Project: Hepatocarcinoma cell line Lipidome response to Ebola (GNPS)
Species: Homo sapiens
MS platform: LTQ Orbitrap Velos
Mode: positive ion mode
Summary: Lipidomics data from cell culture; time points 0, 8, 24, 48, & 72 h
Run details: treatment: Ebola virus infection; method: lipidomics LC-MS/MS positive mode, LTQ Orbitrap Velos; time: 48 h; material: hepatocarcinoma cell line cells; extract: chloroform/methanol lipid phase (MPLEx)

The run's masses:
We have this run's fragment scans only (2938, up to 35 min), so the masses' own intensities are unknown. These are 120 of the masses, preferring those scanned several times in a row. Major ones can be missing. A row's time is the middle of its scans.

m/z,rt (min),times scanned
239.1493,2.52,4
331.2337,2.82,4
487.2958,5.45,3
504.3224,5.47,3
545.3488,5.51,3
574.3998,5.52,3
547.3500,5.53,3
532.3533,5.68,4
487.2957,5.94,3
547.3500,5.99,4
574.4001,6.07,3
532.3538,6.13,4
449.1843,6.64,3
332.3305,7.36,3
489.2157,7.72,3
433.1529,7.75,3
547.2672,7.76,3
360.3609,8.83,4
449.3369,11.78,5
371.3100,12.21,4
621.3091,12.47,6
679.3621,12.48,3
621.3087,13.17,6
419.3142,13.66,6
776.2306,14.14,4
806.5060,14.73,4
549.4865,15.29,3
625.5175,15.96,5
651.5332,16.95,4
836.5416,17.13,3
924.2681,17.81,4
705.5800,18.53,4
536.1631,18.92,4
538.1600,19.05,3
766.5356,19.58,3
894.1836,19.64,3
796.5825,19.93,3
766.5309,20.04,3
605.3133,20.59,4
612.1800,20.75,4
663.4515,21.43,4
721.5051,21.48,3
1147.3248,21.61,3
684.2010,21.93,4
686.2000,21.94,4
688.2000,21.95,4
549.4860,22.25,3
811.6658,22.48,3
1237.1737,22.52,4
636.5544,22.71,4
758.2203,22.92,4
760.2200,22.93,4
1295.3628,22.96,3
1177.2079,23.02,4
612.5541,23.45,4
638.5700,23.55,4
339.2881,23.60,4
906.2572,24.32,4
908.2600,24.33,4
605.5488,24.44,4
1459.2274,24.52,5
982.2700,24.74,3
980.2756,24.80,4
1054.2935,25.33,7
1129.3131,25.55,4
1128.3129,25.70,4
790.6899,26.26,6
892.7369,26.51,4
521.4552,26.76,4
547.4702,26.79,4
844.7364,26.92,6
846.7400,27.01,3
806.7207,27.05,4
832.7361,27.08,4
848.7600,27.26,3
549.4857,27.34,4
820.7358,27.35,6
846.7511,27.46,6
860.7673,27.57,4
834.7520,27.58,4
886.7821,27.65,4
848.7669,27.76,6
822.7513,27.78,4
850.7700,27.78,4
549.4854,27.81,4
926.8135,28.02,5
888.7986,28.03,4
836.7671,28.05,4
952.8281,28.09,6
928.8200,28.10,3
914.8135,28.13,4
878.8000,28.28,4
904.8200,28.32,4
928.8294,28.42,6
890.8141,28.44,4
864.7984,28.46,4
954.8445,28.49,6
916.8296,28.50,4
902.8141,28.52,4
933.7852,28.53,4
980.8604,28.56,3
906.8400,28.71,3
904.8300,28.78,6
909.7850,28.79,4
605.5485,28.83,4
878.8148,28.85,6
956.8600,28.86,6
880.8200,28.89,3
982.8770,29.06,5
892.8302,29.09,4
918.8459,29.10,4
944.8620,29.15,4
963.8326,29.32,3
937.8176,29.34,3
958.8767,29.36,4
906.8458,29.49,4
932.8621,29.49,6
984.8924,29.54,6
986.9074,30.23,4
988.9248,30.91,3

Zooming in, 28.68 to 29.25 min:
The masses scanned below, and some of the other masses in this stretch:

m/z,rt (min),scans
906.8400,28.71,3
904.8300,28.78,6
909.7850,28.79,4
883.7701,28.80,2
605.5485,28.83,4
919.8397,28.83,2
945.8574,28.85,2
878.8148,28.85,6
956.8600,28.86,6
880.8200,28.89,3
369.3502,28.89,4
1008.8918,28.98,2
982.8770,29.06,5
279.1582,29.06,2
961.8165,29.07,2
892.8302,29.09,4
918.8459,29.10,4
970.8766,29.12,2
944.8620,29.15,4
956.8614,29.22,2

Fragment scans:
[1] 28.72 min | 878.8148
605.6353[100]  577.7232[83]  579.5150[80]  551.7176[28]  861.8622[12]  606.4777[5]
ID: Tentative composition C55H108NO6+.

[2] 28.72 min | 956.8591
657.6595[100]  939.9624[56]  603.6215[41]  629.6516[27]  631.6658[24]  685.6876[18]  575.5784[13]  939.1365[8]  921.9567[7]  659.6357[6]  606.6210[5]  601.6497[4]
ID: Tentative composition C61H114NO6+. A better scan would help confirm this.

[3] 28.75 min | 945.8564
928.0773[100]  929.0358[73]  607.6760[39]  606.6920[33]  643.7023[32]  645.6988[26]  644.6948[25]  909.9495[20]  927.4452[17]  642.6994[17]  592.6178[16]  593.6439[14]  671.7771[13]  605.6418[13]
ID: Tentative composition C59H113N2O6+. This ion alone may not settle the call.

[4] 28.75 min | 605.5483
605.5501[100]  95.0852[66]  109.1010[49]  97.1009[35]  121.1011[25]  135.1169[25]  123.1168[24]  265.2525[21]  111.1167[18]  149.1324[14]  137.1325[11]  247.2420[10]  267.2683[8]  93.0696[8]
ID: Composition C39H73O4+; not identified further. Class: Glycerolipids.
Fragment ions:
- m/z 93.0696 C7H9+
- m/z 95.0852 C7H11+
- m/z 97.1009 C7H13+
- m/z 109.1010 C8H13+
- m/z 111.1167 C8H15+
- m/z 121.1011 C9H13+
- m/z 123.1168 C9H15+
- m/z 135.1169 C10H15+
- m/z 137.1325 C10H17+
- m/z 149.1324 C11H17+
- m/z 247.2420 C18H31+
- m/z 265.2525 C18H33O+
- m/z 267.2683 C18H35O+
- m/z 605.5501 C39H73O4+ precursor

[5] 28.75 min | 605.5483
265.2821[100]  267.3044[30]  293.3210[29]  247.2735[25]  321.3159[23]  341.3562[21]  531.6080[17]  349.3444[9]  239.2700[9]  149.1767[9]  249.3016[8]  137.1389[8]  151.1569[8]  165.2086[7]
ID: Tentative composition C39H73O4+.

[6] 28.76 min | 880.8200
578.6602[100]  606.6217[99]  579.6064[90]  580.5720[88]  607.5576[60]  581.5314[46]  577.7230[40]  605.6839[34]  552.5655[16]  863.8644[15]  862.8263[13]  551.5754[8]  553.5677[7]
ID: Tentative composition C55H108NO6+. What was isolated is the M+2 isotope of that ion.

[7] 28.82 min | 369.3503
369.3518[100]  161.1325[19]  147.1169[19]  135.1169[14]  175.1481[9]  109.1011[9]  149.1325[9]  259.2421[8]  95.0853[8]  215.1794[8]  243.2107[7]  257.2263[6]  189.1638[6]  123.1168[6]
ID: Composition C27H45+; not identified further. Class: Steroids and steroid derivatives.
Fragment ions:
- m/z 95.0853 C7H11+
- m/z 109.1011 C8H13+
- m/z 123.1168 C9H15+
- m/z 135.1169 C10H15+
- m/z 147.1169 C11H15+
- m/z 149.1325 C11H17+
- m/z 161.1325 C12H17+
- m/z 175.1481 C13H19+
- m/z 189.1638 C14H21+
- m/z 215.1794 C16H23+
- m/z 243.2107 C18H27+
- m/z 257.2263 C19H29+
- m/z 259.2421 C19H31+
- m/z 369.3518 C27H45+ precursor

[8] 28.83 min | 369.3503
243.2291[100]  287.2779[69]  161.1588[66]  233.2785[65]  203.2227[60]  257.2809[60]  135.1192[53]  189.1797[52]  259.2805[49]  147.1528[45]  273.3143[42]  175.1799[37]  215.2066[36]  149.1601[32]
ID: Composition C27H45+; not identified further. A better scan would help confirm this. Some main peaks are unassigned, so the spectrum may be mixed.

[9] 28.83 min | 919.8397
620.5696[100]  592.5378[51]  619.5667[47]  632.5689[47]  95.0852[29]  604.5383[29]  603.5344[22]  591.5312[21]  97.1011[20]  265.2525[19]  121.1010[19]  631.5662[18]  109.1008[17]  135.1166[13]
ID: Tentative composition C57H111N2O6+. This ion alone may not settle the call.
Fragment ions:
- m/z 95.0852 C7H11+
- m/z 97.1011 C7H13+
- m/z 109.1008 C8H13+
- m/z 121.1010 C9H13+
- m/z 135.1166 C10H15+
- m/z 265.2525 C18H33O+
- m/z 591.5312 C33H71N2O6+
- m/z 603.5344 C39H71O4+
- m/z 619.5667 C40H75O4+
- m/z 631.5662 C41H75O4+

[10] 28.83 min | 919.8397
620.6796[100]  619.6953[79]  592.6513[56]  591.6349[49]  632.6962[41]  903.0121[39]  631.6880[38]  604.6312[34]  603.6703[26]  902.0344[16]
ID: Tentative composition C57H111N2O6+. This ion alone may not settle the call.

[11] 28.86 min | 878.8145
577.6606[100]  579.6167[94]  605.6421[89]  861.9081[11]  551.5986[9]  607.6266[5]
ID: Tentative composition C55H108NO6+. A better scan would help confirm this.

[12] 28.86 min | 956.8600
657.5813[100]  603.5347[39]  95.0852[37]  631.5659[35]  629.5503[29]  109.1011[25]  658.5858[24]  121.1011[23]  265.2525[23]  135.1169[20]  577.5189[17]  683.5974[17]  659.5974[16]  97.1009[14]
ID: Level 3: TG 58:4 | C61H110O6 | [M+NH4]+.
Fragment ions:
- m/z 95.0852 C7H11+
- m/z 97.1009 C7H13+
- m/z 109.1011 C8H13+
- m/z 121.1011 C9H13+
- m/z 135.1169 C10H15+
- m/z 265.2525 C18H33O+
- m/z 577.5189 C37H69O4+
- m/z 603.5347 C39H71O4+
- m/z 629.5503 C41H73O4+
- m/z 631.5659 C41H75O4+
- m/z 657.5813 C43H77O4+
- m/z 659.5974 C43H79O4+
- m/z 683.5974 C45H79O4+

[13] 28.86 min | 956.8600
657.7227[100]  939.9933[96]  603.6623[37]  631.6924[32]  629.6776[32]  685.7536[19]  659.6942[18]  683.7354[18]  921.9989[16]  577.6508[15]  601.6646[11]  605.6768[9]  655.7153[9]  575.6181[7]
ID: Composition C61H114NO6+; not identified further. A better scan would help confirm this.

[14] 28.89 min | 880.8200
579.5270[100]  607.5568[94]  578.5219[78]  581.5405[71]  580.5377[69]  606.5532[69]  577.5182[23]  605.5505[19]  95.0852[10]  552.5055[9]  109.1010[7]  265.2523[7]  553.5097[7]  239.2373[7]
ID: Tentative composition C55H108NO6+. What was isolated is the M+2 isotope of that ion.

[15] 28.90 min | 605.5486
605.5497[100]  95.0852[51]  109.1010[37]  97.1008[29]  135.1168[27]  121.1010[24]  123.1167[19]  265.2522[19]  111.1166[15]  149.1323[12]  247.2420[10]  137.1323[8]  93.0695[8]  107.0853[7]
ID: Composition C39H73O4+; not identified further. Class: Glycerolipids.
Fragment ions:
- m/z 93.0695 C7H9+
- m/z 95.0852 C7H11+
- m/z 97.1008 C7H13+
- m/z 107.0853 C8H11+
- m/z 109.1010 C8H13+
- m/z 111.1166 C8H15+
- m/z 121.1010 C9H13+
- m/z 123.1167 C9H15+
- m/z 135.1168 C10H15+
- m/z 137.1323 C10H17+
- m/z 149.1323 C11H17+
- m/z 247.2420 C18H31+
- m/z 265.2522 C18H33O+
- m/z 605.5497 C39H73O4+ precursor

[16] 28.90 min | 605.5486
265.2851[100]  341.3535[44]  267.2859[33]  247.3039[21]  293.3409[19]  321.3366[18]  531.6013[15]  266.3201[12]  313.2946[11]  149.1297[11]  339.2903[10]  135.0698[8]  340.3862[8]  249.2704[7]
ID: Tentative composition C39H73O4+.

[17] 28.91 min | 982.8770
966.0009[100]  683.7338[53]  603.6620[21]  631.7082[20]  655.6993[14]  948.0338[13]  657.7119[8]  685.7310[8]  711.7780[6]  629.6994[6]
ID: Tentative composition C63H116NO6+. A better scan would help confirm this. Some main peaks are unassigned, so the spectrum may be mixed.

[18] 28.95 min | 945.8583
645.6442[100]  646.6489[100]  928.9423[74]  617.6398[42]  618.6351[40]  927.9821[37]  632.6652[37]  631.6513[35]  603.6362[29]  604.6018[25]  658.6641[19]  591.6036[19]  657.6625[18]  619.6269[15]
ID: Tentative composition C59H113N2O6+. This ion alone may not settle the call.

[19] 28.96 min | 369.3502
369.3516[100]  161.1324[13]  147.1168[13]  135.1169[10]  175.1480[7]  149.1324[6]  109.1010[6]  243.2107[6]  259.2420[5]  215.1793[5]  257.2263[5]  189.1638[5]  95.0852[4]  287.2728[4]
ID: Composition C27H45+; not identified further. Class: Steroids and steroid derivatives.
Fragment ions:
- m/z 95.0852 C7H11+
- m/z 109.1010 C8H13+
- m/z 135.1169 C10H15+
- m/z 147.1168 C11H15+
- m/z 149.1324 C11H17+
- m/z 161.1324 C12H17+
- m/z 175.1480 C13H19+
- m/z 189.1638 C14H21+
- m/z 215.1793 C16H23+
- m/z 243.2107 C18H27+
- m/z 257.2263 C19H29+
- m/z 259.2420 C19H31+
- m/z 287.2728 C21H35+
- m/z 369.3516 C27H45+ precursor

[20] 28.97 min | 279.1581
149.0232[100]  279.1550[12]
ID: Likely formula C16H22O4 ([M+H]+, ion C16H23O4+). Class: Benzene and substituted derivatives.
Chance of each structure for C16H22O4 [M+H]+:
- Diisobutyl phthalate, CC(C)COC(=O)c1ccccc1C(=O)OCC(C)C: 0.29
- Octyl hydrogen phthalate, CCCCCCCCOC(=O)c1ccccc1C(=O)O: 0.07
- Dibutyl phthalate, CCCCOC(=O)c1ccccc1C(=O)OCCCC: 0.06
- other: 0.58
Fragment ions:
- m/z 149.0232 C8H5O3+

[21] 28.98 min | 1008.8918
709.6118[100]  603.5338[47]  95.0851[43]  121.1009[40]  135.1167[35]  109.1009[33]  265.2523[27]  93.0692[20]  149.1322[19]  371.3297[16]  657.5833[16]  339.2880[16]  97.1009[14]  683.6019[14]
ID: triacylglycerol; TG 62:6; C65H114O6; [M+NH4]+. Only the total of carbons and double bonds is known.
Fragment ions:
- m/z 93.0692 C7H9+
- m/z 95.0851 C7H11+
- m/z 97.1009 C7H13+
- m/z 109.1009 C8H13+
- m/z 121.1009 C9H13+
- m/z 135.1167 C10H15+
- m/z 149.1322 C11H17+
- m/z 265.2523 C18H33O+
- m/z 339.2880 C21H39O3+
- m/z 371.3297 C26H43O+
- m/z 603.5338 C39H71O4+
- m/z 657.5833 C43H77O4+
- m/z 709.6118 C47H81O4+

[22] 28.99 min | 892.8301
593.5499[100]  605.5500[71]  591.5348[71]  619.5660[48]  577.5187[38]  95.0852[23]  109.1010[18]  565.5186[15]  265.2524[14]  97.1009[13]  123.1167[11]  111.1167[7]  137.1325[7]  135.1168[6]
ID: triacylglycerol; TG 53:1; C56H106O6; [M+NH4]+. Only the total of carbons and double bonds is known.
Fragment ions:
- m/z 95.0852 C7H11+
- m/z 97.1009 C7H13+
- m/z 109.1010 C8H13+
- m/z 111.1167 C8H15+
- m/z 123.1167 C9H15+
- m/z 135.1168 C10H15+
- m/z 137.1325 C10H17+
- m/z 265.2524 C18H33O+
- m/z 565.5186 C36H69O4+
- m/z 577.5187 C37H69O4+
- m/z 591.5348 C38H71O4+
- m/z 593.5499 C38H73O4+
- m/z 605.5500 C39H73O4+
- m/z 619.5660 C40H75O4+

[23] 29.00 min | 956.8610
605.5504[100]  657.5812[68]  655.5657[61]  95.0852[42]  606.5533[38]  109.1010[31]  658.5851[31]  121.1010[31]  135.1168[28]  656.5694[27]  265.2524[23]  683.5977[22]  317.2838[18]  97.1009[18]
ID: triacylglycerol; TG 58:4; C61H110O6; [M+NH4]+.
Fragment ions:
- m/z 95.0852 C7H11+
- m/z 97.1009 C7H13+
- m/z 109.1010 C8H13+
- m/z 121.1010 C9H13+
- m/z 135.1168 C10H15+
- m/z 265.2524 C18H33O+
- m/z 317.2838 C22H37O+
- m/z 605.5504 C39H73O4+
- m/z 655.5657 C43H75O4+
- m/z 657.5812 C43H77O4+
- m/z 683.5977 C45H79O4+

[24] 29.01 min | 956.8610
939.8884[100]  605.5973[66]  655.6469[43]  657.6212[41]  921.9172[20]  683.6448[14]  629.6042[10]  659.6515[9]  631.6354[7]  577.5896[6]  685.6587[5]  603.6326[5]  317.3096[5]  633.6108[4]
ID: Composition C61H114NO6+; not identified further. A better scan would help confirm this.

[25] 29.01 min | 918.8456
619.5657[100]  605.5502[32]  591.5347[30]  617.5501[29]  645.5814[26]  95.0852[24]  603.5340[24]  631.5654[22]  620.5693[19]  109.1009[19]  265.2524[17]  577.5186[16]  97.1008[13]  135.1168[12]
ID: [M+NH4]+ of TG 55:2, C58H108O6 (rule-based lipid annotation).
Fragment ions:
- m/z 95.0852 C7H11+
- m/z 97.1008 C7H13+
- m/z 109.1009 C8H13+
- m/z 135.1168 C10H15+
- m/z 265.2524 C18H33O+
- m/z 577.5186 C37H69O4+
- m/z 591.5347 C38H71O4+
- m/z 603.5340 C39H71O4+
- m/z 605.5502 C39H73O4+
- m/z 617.5501 C40H73O4+
- m/z 619.5657 C40H75O4+
- m/z 631.5654 C41H75O4+
- m/z 645.5814 C42H77O4+

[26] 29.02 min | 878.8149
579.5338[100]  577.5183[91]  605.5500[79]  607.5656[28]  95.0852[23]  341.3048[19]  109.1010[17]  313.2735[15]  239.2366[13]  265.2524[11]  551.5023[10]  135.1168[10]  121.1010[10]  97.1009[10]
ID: Level 3: TG 52:1 | C55H104O6 | [M+NH4]+. Sum composition; the individual chains are not resolved.
Fragment ions:
- m/z 95.0852 C7H11+
- m/z 97.1009 C7H13+
- m/z 109.1010 C8H13+
- m/z 121.1010 C9H13+
- m/z 135.1168 C10H15+
- m/z 239.2366 C16H31O+
- m/z 265.2524 C18H33O+
- m/z 313.2735 C19H37O3+
- m/z 341.3048 C21H41O3+
- m/z 551.5023 C35H67O4+
- m/z 577.5183 C37H69O4+
- m/z 579.5338 C37H71O4+
- m/z 605.5500 C39H73O4+
- m/z 607.5656 C39H75O4+

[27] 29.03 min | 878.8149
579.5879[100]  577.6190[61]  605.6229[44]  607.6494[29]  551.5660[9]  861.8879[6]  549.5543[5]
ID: Composition C55H108NO6+; not identified further. A better scan would help confirm this.

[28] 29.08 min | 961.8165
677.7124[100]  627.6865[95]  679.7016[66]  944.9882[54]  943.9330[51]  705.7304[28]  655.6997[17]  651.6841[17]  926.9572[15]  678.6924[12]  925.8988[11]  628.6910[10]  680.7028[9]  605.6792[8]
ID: Composition C61H110NaO6+; not identified further. A better scan would help confirm this.

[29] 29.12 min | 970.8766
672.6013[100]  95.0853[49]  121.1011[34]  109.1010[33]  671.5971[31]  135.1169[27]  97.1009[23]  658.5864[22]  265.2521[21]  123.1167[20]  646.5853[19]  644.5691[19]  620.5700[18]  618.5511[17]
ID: triacylglycerol; TG 59:4; C62H112O6; [M+NH4]+.
Fragment ions:
- m/z 95.0853 C7H11+
- m/z 97.1009 C7H13+
- m/z 109.1010 C8H13+
- m/z 121.1011 C9H13+
- m/z 123.1167 C9H15+
- m/z 135.1169 C10H15+
- m/z 265.2521 C18H33O+
- m/z 658.5864 C43H78O4+•
- m/z 671.5971 C44H79O4+

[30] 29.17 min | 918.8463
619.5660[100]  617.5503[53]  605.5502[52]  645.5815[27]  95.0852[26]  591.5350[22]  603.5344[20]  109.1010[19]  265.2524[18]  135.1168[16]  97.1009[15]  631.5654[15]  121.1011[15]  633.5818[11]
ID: [M+NH4]+ of TG 55:2, C58H108O6 (rule-based lipid annotation). Only the total of carbons and double bonds is known.
Fragment ions:
- m/z 95.0852 C7H11+
- m/z 97.1009 C7H13+
- m/z 109.1010 C8H13+
- m/z 121.1011 C9H13+
- m/z 135.1168 C10H15+
- m/z 265.2524 C18H33O+
- m/z 591.5350 C38H71O4+
- m/z 603.5344 C39H71O4+
- m/z 605.5502 C39H73O4+
- m/z 617.5503 C40H73O4+
- m/z 619.5660 C40H75O4+
- m/z 631.5654 C41H75O4+
- m/z 633.5818 C41H77O4+
- m/z 645.5815 C42H77O4+

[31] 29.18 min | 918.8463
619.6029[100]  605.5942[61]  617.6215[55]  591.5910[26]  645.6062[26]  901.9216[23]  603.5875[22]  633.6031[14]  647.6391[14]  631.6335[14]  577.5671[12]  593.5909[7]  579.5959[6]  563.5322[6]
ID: Composition C58H112NO6+; not identified further. Class: Glycerolipids. A better scan would help confirm this.
Fragment ions:
- m/z 617.6215 C42H81O2+
- m/z 619.6029 C41H79O3+
- m/z 645.6062 C42H79NO3+•

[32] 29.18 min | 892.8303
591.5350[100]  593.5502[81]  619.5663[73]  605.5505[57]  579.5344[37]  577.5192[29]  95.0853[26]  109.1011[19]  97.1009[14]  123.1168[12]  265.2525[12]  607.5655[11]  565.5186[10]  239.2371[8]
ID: triacylglycerol; TG 53:1; C56H106O6; [M+NH4]+.
Fragment ions:
- m/z 95.0853 C7H11+
- m/z 97.1009 C7H13+
- m/z 109.1011 C8H13+
- m/z 123.1168 C9H15+
- m/z 239.2371 C16H31O+
- m/z 265.2525 C18H33O+
- m/z 565.5186 C36H69O4+
- m/z 577.5192 C37H69O4+
- m/z 579.5344 C37H71O4+
- m/z 591.5350 C38H71O4+
- m/z 593.5502 C38H73O4+
- m/z 605.5505 C39H73O4+
- m/z 607.5655 C39H75O4+
- m/z 619.5663 C40H75O4+

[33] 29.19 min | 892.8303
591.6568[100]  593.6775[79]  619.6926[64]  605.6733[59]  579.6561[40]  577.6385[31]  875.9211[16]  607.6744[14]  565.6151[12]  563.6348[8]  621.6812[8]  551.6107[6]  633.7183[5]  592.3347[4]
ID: Tentative composition C56H110NO6+. A better scan would help confirm this.

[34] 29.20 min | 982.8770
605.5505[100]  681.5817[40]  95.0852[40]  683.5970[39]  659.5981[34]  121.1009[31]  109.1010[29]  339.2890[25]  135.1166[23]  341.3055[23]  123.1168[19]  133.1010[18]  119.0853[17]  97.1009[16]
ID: [M+NH4]+ of TG 60:5, C63H112O6 (rule-based lipid annotation).
Fragment ions:
- m/z 95.0852 C7H11+
- m/z 97.1009 C7H13+
- m/z 109.1010 C8H13+
- m/z 119.0853 C9H11+
- m/z 121.1009 C9H13+
- m/z 123.1168 C9H15+
- m/z 133.1010 C10H13+
- m/z 135.1166 C10H15+
- m/z 339.2890 C21H39O3+
- m/z 341.3055 C21H41O3+
- m/z 605.5505 C39H73O4+
- m/z 659.5981 C43H79O4+
- m/z 681.5817 C45H77O4+
- m/z 683.5970 C45H79O4+

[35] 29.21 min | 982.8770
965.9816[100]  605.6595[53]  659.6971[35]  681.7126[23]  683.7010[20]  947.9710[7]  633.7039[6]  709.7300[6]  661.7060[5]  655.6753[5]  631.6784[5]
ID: Composition C63H116NO6+; not identified further.

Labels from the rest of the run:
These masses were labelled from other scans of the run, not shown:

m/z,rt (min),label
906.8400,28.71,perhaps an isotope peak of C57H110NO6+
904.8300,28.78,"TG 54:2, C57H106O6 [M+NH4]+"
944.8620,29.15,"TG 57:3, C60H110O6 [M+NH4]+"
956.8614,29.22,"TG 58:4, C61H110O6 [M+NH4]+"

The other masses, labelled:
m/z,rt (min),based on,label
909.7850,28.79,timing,probably [M+Na]+ of the molecule that gives 904.8300 (TG 54:2)
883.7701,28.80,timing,probably [M+Na]+ of the molecule that gives 878.8148 (TG 52:1)
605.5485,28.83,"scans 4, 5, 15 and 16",C39H73O4+
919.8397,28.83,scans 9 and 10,tentatively C57H111N2O6+
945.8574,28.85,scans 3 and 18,tentatively C59H113N2O6+
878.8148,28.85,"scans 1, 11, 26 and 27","TG 52:1, C55H104O6 [M+NH4]+"
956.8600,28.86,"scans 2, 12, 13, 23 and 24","TG 58:4, C61H110O6 [M+NH4]+"
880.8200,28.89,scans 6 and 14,perhaps an isotope peak of C55H108NO6+
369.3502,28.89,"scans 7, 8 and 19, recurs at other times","C27H45+ (perhaps background, or a peak's tail)"
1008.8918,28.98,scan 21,"TG 62:6, C65H114O6 [M+NH4]+"
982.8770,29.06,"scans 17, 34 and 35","TG 60:5, C63H112O6 [M+NH4]+"
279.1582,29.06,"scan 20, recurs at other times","probably C16H22O4 [M+H]+ (perhaps background, or a peak's tail)"
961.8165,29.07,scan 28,probably C61H110NaO6+
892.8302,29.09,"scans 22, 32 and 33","TG 53:1, C56H106O6 [M+NH4]+"
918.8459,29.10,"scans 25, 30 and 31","TG 55:2, C58H108O6 [M+NH4]+"
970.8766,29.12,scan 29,"TG 59:4, C62H112O6 [M+NH4]+"

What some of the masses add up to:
- At 28.78 min, 2 masses probably come from one molecule, TG 54:2 (C57H106O6): 904.8300 [M+NH4]+ and 909.7850 [M+Na]+.
- At 28.85 min, 2 masses probably come from one molecule, TG 52:1 (C55H104O6): 878.8148 [M+NH4]+ and 883.7701 [M+Na]+.